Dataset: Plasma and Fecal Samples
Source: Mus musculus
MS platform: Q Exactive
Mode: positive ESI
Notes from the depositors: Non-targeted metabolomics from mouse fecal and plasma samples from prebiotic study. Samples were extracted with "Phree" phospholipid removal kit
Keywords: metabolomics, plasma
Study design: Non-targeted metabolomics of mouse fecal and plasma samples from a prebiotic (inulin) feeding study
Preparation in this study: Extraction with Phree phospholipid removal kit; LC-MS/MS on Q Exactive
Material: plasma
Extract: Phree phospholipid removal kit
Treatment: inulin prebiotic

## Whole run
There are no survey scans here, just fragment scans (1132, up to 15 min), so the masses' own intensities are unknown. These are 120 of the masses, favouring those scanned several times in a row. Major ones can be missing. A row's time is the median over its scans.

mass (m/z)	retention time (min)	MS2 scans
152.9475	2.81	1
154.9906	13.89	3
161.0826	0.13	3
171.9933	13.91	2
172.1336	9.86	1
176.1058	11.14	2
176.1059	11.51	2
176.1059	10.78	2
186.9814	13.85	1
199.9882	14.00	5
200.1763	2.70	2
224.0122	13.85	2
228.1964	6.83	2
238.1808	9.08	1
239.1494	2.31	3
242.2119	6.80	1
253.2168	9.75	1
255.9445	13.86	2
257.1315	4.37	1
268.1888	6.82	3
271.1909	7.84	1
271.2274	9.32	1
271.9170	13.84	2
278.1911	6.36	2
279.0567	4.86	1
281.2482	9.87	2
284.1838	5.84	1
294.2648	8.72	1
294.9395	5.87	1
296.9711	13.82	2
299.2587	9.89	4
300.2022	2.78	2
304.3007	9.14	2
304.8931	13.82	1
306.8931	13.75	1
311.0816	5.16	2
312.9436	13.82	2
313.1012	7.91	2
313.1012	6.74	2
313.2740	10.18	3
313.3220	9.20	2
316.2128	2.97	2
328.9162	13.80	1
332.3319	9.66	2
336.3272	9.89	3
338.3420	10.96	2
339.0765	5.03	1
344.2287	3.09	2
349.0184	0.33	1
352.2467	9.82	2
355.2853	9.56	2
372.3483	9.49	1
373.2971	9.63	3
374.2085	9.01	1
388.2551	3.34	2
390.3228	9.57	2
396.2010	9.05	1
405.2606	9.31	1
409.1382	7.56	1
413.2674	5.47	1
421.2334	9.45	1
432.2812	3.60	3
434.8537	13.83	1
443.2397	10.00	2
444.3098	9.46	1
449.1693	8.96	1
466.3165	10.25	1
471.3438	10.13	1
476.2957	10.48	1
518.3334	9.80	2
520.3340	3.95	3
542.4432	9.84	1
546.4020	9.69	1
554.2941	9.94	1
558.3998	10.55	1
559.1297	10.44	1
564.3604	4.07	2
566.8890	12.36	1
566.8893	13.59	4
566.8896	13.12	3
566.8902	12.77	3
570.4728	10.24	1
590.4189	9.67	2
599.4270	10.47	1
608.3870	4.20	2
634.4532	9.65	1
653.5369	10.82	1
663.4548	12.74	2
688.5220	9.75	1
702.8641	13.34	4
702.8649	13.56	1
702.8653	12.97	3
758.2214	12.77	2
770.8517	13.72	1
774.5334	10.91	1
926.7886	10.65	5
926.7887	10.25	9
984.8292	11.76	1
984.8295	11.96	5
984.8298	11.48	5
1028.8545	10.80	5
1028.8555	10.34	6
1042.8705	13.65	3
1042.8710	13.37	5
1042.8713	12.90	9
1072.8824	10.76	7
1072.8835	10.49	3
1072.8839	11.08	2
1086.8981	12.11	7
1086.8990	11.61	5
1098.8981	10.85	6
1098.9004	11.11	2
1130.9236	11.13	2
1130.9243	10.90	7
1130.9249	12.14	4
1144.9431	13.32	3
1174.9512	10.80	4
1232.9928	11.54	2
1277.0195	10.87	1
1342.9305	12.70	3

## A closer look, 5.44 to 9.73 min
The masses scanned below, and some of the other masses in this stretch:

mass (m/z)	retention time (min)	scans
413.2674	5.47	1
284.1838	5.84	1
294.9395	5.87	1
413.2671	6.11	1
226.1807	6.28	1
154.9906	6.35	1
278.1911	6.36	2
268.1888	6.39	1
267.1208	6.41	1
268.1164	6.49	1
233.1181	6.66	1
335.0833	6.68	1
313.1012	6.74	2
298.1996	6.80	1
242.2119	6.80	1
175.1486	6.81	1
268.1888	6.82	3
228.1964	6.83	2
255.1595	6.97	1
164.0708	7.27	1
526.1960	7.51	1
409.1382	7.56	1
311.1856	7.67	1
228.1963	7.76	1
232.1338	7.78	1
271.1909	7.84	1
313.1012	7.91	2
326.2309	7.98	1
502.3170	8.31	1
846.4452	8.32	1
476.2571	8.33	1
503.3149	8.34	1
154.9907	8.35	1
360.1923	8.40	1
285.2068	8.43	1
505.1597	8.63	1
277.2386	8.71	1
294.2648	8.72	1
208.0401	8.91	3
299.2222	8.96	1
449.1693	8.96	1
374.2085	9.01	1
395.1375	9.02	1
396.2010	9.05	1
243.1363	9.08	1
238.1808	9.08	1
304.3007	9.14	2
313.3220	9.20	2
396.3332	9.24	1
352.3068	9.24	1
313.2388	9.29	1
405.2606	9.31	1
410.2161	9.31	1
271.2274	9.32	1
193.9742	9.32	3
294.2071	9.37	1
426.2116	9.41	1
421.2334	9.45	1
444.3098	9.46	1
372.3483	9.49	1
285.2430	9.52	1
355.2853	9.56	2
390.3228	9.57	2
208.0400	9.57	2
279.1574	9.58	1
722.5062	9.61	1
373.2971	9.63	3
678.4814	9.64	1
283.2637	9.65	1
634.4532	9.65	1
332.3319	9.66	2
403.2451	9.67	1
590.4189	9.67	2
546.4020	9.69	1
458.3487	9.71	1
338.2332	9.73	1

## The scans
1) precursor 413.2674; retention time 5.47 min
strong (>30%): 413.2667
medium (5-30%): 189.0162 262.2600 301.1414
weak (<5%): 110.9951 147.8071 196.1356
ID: [M+Na]+ of C24H38O4; a weak lead is Dioctyl Phthalate, CCCCCCCCOC(=O)c1ccccc1C(=O)OCCCCCCCC or something close to it. Confidence 0.55. Likely class: Benzene and substituted derivatives.
Annotated peaks: 189.0162 C8H6NaO4+; 301.1414 C16H22NaO4+; 413.2667 C24H38NaO4+ precursor

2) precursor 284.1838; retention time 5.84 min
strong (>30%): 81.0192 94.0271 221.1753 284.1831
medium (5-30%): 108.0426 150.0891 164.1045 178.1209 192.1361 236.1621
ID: Ion formula probably C13H27NNaO4+. This ion alone may not settle the call. Confidence 0.51.
Annotated peaks: 94.0271 C3H5NNaO+; 108.0426 C4H7NNaO+; 150.0891 C7H13NNaO+; 164.1045 C8H15NNaO+; 178.1209 C9H17NNaO+; 192.1361 C10H19NNaO+ (loss of C3H8O3); 221.1753 C11H25O4+ (loss of C2H2NNa); 236.1621 C12H23NNaO2+ (loss of CH4O2); 284.1831 C13H27NNaO4+ precursor

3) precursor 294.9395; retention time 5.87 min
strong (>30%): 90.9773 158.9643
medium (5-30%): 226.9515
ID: Likely salt cluster ion. Confidence 0.80.

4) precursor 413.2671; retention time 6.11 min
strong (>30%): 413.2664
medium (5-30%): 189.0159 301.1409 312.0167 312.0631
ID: Likely formula C24H38O4 ([M+Na]+, ion C24H38NaO4+). Confidence 0.91. Likely class: Benzene and substituted derivatives.
Annotated peaks: 189.0159 C8H6NaO4+; 301.1409 C16H22NaO4+; 413.2664 C24H38NaO4+ precursor
Chance of each structure for C24H38O4 [M+Na]+: Dioctyl Phthalate, CCCCCCCCOC(=O)c1ccccc1C(=O)OCCCCCCCC 0.44; Diisooctyl phthalate, CC(C)CCCCCOC(=O)c1ccccc1C(=O)OCCCCCC(C)C 0.13; bis(2-methylheptyl) benzene-1,2-dicarboxylate, CCCCCC(C)COC(=O)c1ccccc1C(=O)OCC(C)CCCCC 0.04; CCCCCCC(C)OC(=O)c1ccccc1C(=O)OC(C)CCCCCC 0.03; other 0.36

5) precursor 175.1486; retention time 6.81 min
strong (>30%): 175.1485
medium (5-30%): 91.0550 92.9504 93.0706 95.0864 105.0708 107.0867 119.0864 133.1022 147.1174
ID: Composition C13H19+; not identified further. Confidence 1.00.
Annotated peaks: 91.0550 C7H7+ (loss of C6H12); 93.0706 C7H9+ (loss of C6H10); 95.0864 C7H11+ (loss of C6H8); 105.0708 C8H9+ (loss of C5H10); 107.0867 C8H11+ (loss of C5H8); 119.0864 C9H11+ (loss of C4H8); 133.1022 C10H13+ (loss of C3H6); 147.1174 C11H15+ (loss of C2H4); 175.1485 C13H19+ precursor
Chance of each structure for C13H20O [M+H-H2O]+: 2,5,5-trimethyl-1,3,6,7-tetrahydronaphthalen-2-ol, CC1(O)CC=C2C(=CCCC2(C)C)C1 0.12; CC1=CC2=CC(O)CC(C)(C)C2CC1 (in silico) 0.03; other 0.85

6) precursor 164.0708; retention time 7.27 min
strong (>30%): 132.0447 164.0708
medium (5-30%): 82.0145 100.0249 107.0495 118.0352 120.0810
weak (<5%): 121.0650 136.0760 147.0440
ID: Ion formula probably C9H10NO2+. Confidence 0.68.
Annotated peaks: 107.0495 C7H7O+ (loss of C2H3NO); 120.0810 C8H10N+ (loss of CO2); 132.0447 C8H6NO+ (loss of CH4O); 136.0760 C8H10NO+ (loss of CO); 147.0440 C9H7O2+ (loss of NH3); 164.0708 C9H10NO2+ precursor

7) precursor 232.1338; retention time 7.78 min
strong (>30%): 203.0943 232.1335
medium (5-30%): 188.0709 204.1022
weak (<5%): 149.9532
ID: [M+H]+ of C14H17NO2, probably 7-Diethylamino-4-methylcoumarin, CCN(CC)c1ccc2c(C)cc(=O)oc2c1. Confidence 0.86. Likely class: Coumarins and derivatives.
Annotated peaks: 188.0709 C11H10NO2+ (loss of C3H8); 203.0943 C12H13NO2+•; 204.1022 C12H14NO2+ (loss of C2H4); 232.1335 C14H18NO2+ precursor
Chance of each structure for C14H17NO2 [M+H]+: 7-Diethylamino-4-methylcoumarin, CCN(CC)c1ccc2c(C)cc(=O)oc2c1 0.86; other 0.14

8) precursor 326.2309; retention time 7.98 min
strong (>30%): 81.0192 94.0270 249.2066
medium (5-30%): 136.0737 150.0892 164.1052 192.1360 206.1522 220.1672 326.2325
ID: Ion formula probably C16H33NNaO4+. Confidence 0.53.
Annotated peaks: 94.0270 C3H5NNaO+; 136.0737 C6H11NNaO+; 150.0892 C7H13NNaO+; 164.1052 C8H15NNaO+; 192.1360 C10H19NNaO+; 206.1522 C11H21NNaO+; 220.1672 C12H23NNaO+; 249.2066 C13H29O4+ (loss of C3H4NNa); 326.2325 C16H33NNaO4+ precursor

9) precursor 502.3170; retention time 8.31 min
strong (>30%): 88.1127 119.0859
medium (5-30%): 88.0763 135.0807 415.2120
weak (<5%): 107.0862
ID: The ion is best explained as C29H44NO6+.
Annotated peaks: 119.0859 C9H11+; 135.0807 C9H11O+; 415.2120 C24H31O6+ (loss of C5H13N)

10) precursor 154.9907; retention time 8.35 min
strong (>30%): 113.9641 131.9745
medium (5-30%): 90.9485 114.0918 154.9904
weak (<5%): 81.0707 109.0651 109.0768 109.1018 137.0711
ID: Probably not a sample metabolite as such: iron adduct ion, FeC4H7N2O+. Confidence 0.92.

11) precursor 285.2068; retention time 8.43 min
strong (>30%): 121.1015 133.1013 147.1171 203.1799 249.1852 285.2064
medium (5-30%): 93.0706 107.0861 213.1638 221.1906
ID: Composition C16H29O4+; not identified further. Confidence 1.00.
Annotated peaks: 93.0706 C7H9+; 107.0861 C8H11+; 121.1015 C9H13+; 133.1013 C10H13+; 147.1171 C11H15+; 203.1799 C15H23+; 213.1638 C16H21+; 221.1906 C15H25O+ (loss of CH2O2 + H2O); 249.1852 C16H25O2+ (loss of 2 H2O); 285.2064 C16H29O4+ precursor

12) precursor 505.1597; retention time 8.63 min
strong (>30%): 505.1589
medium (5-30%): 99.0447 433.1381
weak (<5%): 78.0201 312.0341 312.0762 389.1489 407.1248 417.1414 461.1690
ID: Precursor loses CO2 to 461.1690. Low-mass fragments fit 99.0447 C5H7O2+. Candidate ion formulas, none certain: C25H26N2NaO8+, score 0.21.

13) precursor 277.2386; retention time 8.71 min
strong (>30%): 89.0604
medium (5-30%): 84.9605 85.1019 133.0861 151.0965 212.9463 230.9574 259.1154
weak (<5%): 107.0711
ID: Tentatively 2-[2-(2-nonoxyethoxy)ethoxy]ethanol, CCCCCCCCCOCCOCCOCCO (C15H32O4, [M+H]+). This scan alone may not settle the call. Confidence 0.54.
Annotated peaks: 85.1019 C6H13+; 107.0711 C4H11O3+; 151.0965 C6H15O4+
Chance of each structure for C15H32O4 [M+H]+: 2-[2-(2-nonoxyethoxy)ethoxy]ethanol, CCCCCCCCCOCCOCCOCCO 0.54; other 0.46

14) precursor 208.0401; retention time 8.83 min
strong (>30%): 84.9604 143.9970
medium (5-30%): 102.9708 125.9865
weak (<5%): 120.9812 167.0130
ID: Probably not a sample metabolite as such: calcium adduct ion, CaC7H10N3O2+. Confidence 0.80.

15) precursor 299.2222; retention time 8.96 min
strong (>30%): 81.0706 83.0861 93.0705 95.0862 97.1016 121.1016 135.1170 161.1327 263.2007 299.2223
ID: Composition C17H31O4+; not identified further. Confidence 1.00.
Annotated peaks: 81.0706 C6H9+; 83.0861 C6H11+; 93.0705 C7H9+; 95.0862 C7H11+; 97.1016 C7H13+; 121.1016 C9H13+; 135.1170 C10H15+; 161.1327 C12H17+; 263.2007 C17H27O2+ (loss of 2 H2O); 299.2223 C17H31O4+ precursor

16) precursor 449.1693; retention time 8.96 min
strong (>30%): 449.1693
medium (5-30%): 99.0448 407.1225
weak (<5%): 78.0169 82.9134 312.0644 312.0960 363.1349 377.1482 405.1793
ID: Precursor loses C3H6 to 407.1225, CO2 to 405.1793. Low-mass fragments fit 99.0448 C5H7O2+. Candidate ion formulas, none certain: C23H26N2NaO6+, score 0.34.

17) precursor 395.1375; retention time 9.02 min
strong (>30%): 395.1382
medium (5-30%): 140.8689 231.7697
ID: Composition C20H24KN2O4+; not identified further. This ion alone may not settle the call.

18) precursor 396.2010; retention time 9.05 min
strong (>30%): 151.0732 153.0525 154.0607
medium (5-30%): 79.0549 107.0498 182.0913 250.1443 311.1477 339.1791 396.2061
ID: Low-mass fragments fit 107.0498 C7H7O+, 79.0549 C6H7+.

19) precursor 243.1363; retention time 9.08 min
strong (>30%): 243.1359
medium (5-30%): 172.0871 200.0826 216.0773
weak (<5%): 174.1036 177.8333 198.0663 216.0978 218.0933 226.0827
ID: Composition C14H20NaO2+; not identified further. This ion alone may not settle the call.

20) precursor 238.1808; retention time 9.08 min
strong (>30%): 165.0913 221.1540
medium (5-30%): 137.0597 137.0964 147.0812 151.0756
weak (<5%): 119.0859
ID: Composition C14H24NO2+; not identified further. Confidence 1.00.
Annotated peaks: 137.0597 C8H9O2+; 137.0964 C9H13O+; 151.0756 C9H11O2+ (loss of C5H13N); 165.0913 C10H13O2+ (loss of C4H11N); 221.1540 C14H21O2+ (loss of NH3)

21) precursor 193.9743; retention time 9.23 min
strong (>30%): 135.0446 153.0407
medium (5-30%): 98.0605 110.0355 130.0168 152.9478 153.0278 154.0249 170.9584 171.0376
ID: Unknown.

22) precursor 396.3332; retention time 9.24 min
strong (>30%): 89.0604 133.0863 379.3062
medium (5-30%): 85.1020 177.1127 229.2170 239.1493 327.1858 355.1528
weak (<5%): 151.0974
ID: Likely formula C20H42O6 ([M+NH4]+, ion C20H46NO6+). Confidence 0.95. Likely class: Organooxygen compounds.
Annotated peaks: 85.1020 C6H13+; 89.0604 C4H9O2+; 133.0863 C6H13O3+; 177.1127 C8H17O4+; 239.1493 C10H23O6+; 379.3062 C20H43O6+ (loss of NH3)
Chance of each structure for C20H42O6 [M+NH4]+: 2-[2-[2-[2-(2-decoxyethoxy)ethoxy]ethoxy]ethoxy]ethanol, CCCCCCCCCCOCCOCCOCCOCCOCCO 0.52; CCCCC(C)CCCCOCCOCCOCCOCCOCCO 0.06; CCCCCCC(C)CCOCCOCCOCCOCCOCCO 0.05; CC(C)CCCCCCCOCCOCCOCCOCCOCCO 0.04; CCCCCC(C)CCCOCCOCCOCCOCCOCCO 0.04; other 0.29

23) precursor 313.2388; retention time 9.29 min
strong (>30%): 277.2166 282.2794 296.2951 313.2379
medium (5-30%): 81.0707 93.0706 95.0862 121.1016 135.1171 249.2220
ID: Composition C18H33O4+; not identified further.

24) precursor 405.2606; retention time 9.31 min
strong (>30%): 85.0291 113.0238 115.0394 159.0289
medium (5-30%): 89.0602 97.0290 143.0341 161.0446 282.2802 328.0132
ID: Low-mass fragments fit 115.0394 C5H7O3+, 113.0238 C5H5O3+, 97.0290 C5H5O2+, 89.0602 C4H9O2+, 85.0291 C4H5O2+.

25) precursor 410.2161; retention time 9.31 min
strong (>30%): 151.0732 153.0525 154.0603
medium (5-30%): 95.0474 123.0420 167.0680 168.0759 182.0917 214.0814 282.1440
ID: Candidate ion formulas, none certain: C19H33NNaO7+, score 0.09.

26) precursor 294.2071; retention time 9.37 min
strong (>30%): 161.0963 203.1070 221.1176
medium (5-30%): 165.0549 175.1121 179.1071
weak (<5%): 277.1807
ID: Composition C17H28NO3+; not identified further. Confidence 1.00. Likely class: Benzene and substituted derivatives.
Annotated peaks: 161.0963 C11H13O+; 165.0549 C9H9O3+; 175.1121 C12H15O+; 179.1071 C11H15O2+; 221.1176 C13H17O3+ (loss of C4H11N)

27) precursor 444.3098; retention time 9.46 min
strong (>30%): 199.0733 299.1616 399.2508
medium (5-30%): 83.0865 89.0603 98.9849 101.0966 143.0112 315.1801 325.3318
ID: Likely formula C20H43O7P ([M+NH4]+, ion C20H47NO7P+). Confidence 0.84.
Annotated peaks: 83.0865 C6H11+; 89.0603 C4H9O2+; 98.9849 H4O4P+; 101.0966 C6H13O+; 143.0112 C2H8O5P+; 199.0733 C6H16O5P+; 299.1616 C12H28O6P+; 399.2508 C18H40O7P+ (loss of C2H7N)
Chance of each structure for C20H43O7P [M+NH4]+: CCCCCCOCCOP(=O)(OCCOCCCC)OCCOCCCC (in silico) 0.10; other 0.90

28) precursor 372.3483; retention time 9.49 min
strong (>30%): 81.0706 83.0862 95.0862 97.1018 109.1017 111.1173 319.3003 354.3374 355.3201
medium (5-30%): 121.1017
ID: Composition C22H46NO3+; not identified further. Confidence 1.00.
Annotated peaks: 81.0706 C6H9+; 83.0862 C6H11+; 95.0862 C7H11+; 97.1018 C7H13+; 109.1017 C8H13+; 111.1173 C8H15+; 121.1017 C9H13+; 319.3003 C22H39O+ (loss of 2 H2O + NH3); 354.3374 C22H44NO2+ (loss of H2O)

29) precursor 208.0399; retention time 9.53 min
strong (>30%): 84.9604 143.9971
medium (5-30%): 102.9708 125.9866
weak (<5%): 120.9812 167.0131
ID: Probably not a sample metabolite as such: calcium adduct ion, CaC7H10N3O2+. Confidence 0.80.

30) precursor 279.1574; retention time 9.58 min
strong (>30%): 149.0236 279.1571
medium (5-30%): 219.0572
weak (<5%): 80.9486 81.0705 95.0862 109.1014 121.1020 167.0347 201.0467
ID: Ion formula probably C14H24NaO4+.

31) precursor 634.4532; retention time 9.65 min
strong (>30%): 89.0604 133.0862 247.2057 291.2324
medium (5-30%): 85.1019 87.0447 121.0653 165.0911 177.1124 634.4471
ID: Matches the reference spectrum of Nonoxynol-9. Formula C33H60O10, ion [M+NH4]+, structure CCCCCCCCCc1ccc(OCCOCCOCCOCCOCCOCCOCCOCCOCCO)cc1. (Benzenoids / Phenol ethers).
Annotated peaks: 85.1019 C6H13+ from *CCCCCC; 87.0447 C4H7O2+; 89.0604 C4H9O2+ from *CCOCCO; 121.0653 C8H9O+; 133.0862 C6H13O3+ from *CCOCCOCCO; 165.0911 C10H13O2+; 177.1124 C8H17O4+ from *CCOCCOCCOCCO; 247.2057 C17H27O+ from *CCOc1ccc(CCCCCCCCC)cc1; 291.2324 C19H31O2+ from *CCOCCOc1ccc(CCCCCCCCC)cc1; 634.4471 C33H64NO10+ precursor

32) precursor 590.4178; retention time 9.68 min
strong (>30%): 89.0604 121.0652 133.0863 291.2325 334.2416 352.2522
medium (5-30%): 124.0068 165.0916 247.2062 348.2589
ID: Low-mass fragments fit 165.0916 C10H13O2+, 133.0863 C6H13O3+, 121.0652 C8H9O+, 89.0604 C4H9O2+. Commonly read as 133.0863 (polyethylene glycol unit), 89.0604 (polyethylene glycol unit), though other structures fit.

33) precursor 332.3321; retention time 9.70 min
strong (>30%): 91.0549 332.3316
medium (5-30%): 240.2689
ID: Composition C23H42N+; not identified further. Confidence 1.00. Likely class: Benzene and substituted derivatives.
Annotated peaks: 91.0549 C7H7+; 240.2689 C16H34N+ (loss of C7H8); 332.3316 C23H42N+ precursor

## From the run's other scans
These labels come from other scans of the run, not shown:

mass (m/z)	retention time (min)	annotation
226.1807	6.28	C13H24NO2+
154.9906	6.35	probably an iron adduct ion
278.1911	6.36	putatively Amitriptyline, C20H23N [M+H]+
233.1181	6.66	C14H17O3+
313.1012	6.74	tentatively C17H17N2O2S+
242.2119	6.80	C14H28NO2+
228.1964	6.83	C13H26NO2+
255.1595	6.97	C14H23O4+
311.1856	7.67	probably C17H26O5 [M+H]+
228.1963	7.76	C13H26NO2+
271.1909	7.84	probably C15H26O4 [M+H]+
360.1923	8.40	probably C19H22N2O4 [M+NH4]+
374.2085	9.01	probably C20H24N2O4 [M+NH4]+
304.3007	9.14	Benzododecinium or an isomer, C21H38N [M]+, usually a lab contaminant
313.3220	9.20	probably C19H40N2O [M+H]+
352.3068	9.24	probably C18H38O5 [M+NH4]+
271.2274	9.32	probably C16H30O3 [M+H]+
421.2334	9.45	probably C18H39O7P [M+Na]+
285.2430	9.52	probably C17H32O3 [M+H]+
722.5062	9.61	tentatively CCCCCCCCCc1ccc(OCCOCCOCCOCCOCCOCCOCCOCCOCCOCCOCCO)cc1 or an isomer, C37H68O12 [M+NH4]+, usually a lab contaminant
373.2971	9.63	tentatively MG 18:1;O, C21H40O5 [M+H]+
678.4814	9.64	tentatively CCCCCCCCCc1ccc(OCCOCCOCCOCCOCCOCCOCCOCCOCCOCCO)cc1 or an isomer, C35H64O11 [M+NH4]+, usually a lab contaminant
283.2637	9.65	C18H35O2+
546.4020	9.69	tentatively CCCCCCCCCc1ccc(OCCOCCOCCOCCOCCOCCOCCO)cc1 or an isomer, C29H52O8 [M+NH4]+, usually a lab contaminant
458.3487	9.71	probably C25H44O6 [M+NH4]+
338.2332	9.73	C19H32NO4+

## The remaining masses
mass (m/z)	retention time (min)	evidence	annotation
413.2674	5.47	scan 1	tentatively Dioctyl Phthalate or an isomer, C24H38O4 [M+Na]+, usually a lab contaminant
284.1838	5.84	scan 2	tentatively C13H27NNaO4+
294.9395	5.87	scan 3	probably a salt cluster ion
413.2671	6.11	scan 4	probably C24H38O4 [M+Na]+
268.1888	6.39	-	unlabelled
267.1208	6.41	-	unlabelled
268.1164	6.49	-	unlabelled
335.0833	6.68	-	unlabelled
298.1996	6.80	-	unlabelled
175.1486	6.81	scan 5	C13H19+
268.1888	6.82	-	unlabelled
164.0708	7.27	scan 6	tentatively C9H10NO2+
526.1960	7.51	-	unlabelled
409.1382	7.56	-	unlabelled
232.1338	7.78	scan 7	likely 7-Diethylamino-4-methylcoumarin, C14H17NO2 [M+H]+, usually a lab contaminant
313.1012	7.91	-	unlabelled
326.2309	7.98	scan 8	tentatively C16H33NNaO4+
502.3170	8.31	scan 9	C29H44NO6+
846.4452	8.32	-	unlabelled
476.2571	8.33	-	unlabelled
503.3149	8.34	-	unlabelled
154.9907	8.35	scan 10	probably an iron adduct ion
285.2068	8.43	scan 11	C16H29O4+
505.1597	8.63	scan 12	unlabelled
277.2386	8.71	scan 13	tentatively 2-[2-(2-nonoxyethoxy)ethoxy]ethanol, C15H32O4 [M+H]+, usually a lab contaminant
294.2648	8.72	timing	probably [M+NH4]+ of the molecule that gives 277.2386 (tentatively 2-[2-(2-nonoxyethoxy)ethoxy]ethanol), usually a lab contaminant
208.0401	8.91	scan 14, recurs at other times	probably a calcium adduct ion (perhaps background, or a peak's tail)
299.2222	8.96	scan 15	C17H31O4+
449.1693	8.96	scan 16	unlabelled
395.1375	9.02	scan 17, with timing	probably [M+K]+ of the molecule that gives 374.2085 (C20H24N2O4)
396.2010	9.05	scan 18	unlabelled
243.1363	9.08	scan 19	probably C14H20NaO2+
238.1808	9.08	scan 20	C14H24NO2+
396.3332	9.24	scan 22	probably C20H42O6 [M+NH4]+
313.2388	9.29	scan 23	probably C18H33O4+
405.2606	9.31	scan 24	unlabelled
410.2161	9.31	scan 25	unlabelled
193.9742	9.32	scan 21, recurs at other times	unlabelled (perhaps background, or a peak's tail)
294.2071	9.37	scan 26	C17H28NO3+
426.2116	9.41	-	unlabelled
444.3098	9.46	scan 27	probably C20H43O7P [M+NH4]+
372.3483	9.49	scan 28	C22H46NO3+
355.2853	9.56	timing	probably [M+H-H2O]+ of the molecule that gives 373.2971 (tentatively MG 18:1;O)
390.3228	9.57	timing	probably [M+NH4]+ of the molecule that gives 373.2971 (tentatively MG 18:1;O)
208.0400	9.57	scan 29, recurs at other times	probably a calcium adduct ion (perhaps background, or a peak's tail)
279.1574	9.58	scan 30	tentatively C14H24NaO4+
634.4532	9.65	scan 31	putatively Nonoxynol-9, C33H60O10 [M+NH4]+, usually a lab contaminant
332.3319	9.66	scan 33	C23H42N+
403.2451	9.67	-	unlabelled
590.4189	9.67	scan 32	unlabelled

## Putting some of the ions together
- At 8.71 min, 2 masses probably come from one molecule, tentatively 2-[2-(2-nonoxyethoxy)ethoxy]ethanol (C15H32O4), usually a lab contaminant: 277.2386 [M+H]+ and 294.2648 [M+NH4]+.
- At 9.01 min, 2 masses probably come from one molecule, C20H24N2O4: 374.2085 [M+NH4]+ and 395.1375 [M+K]+.
- At 9.63 min, 3 masses probably come from one molecule, tentatively MG 18:1;O (C21H40O5): 373.2971 [M+H]+, 390.3228 [M+NH4]+ and 355.2853 [M+H-H2O]+.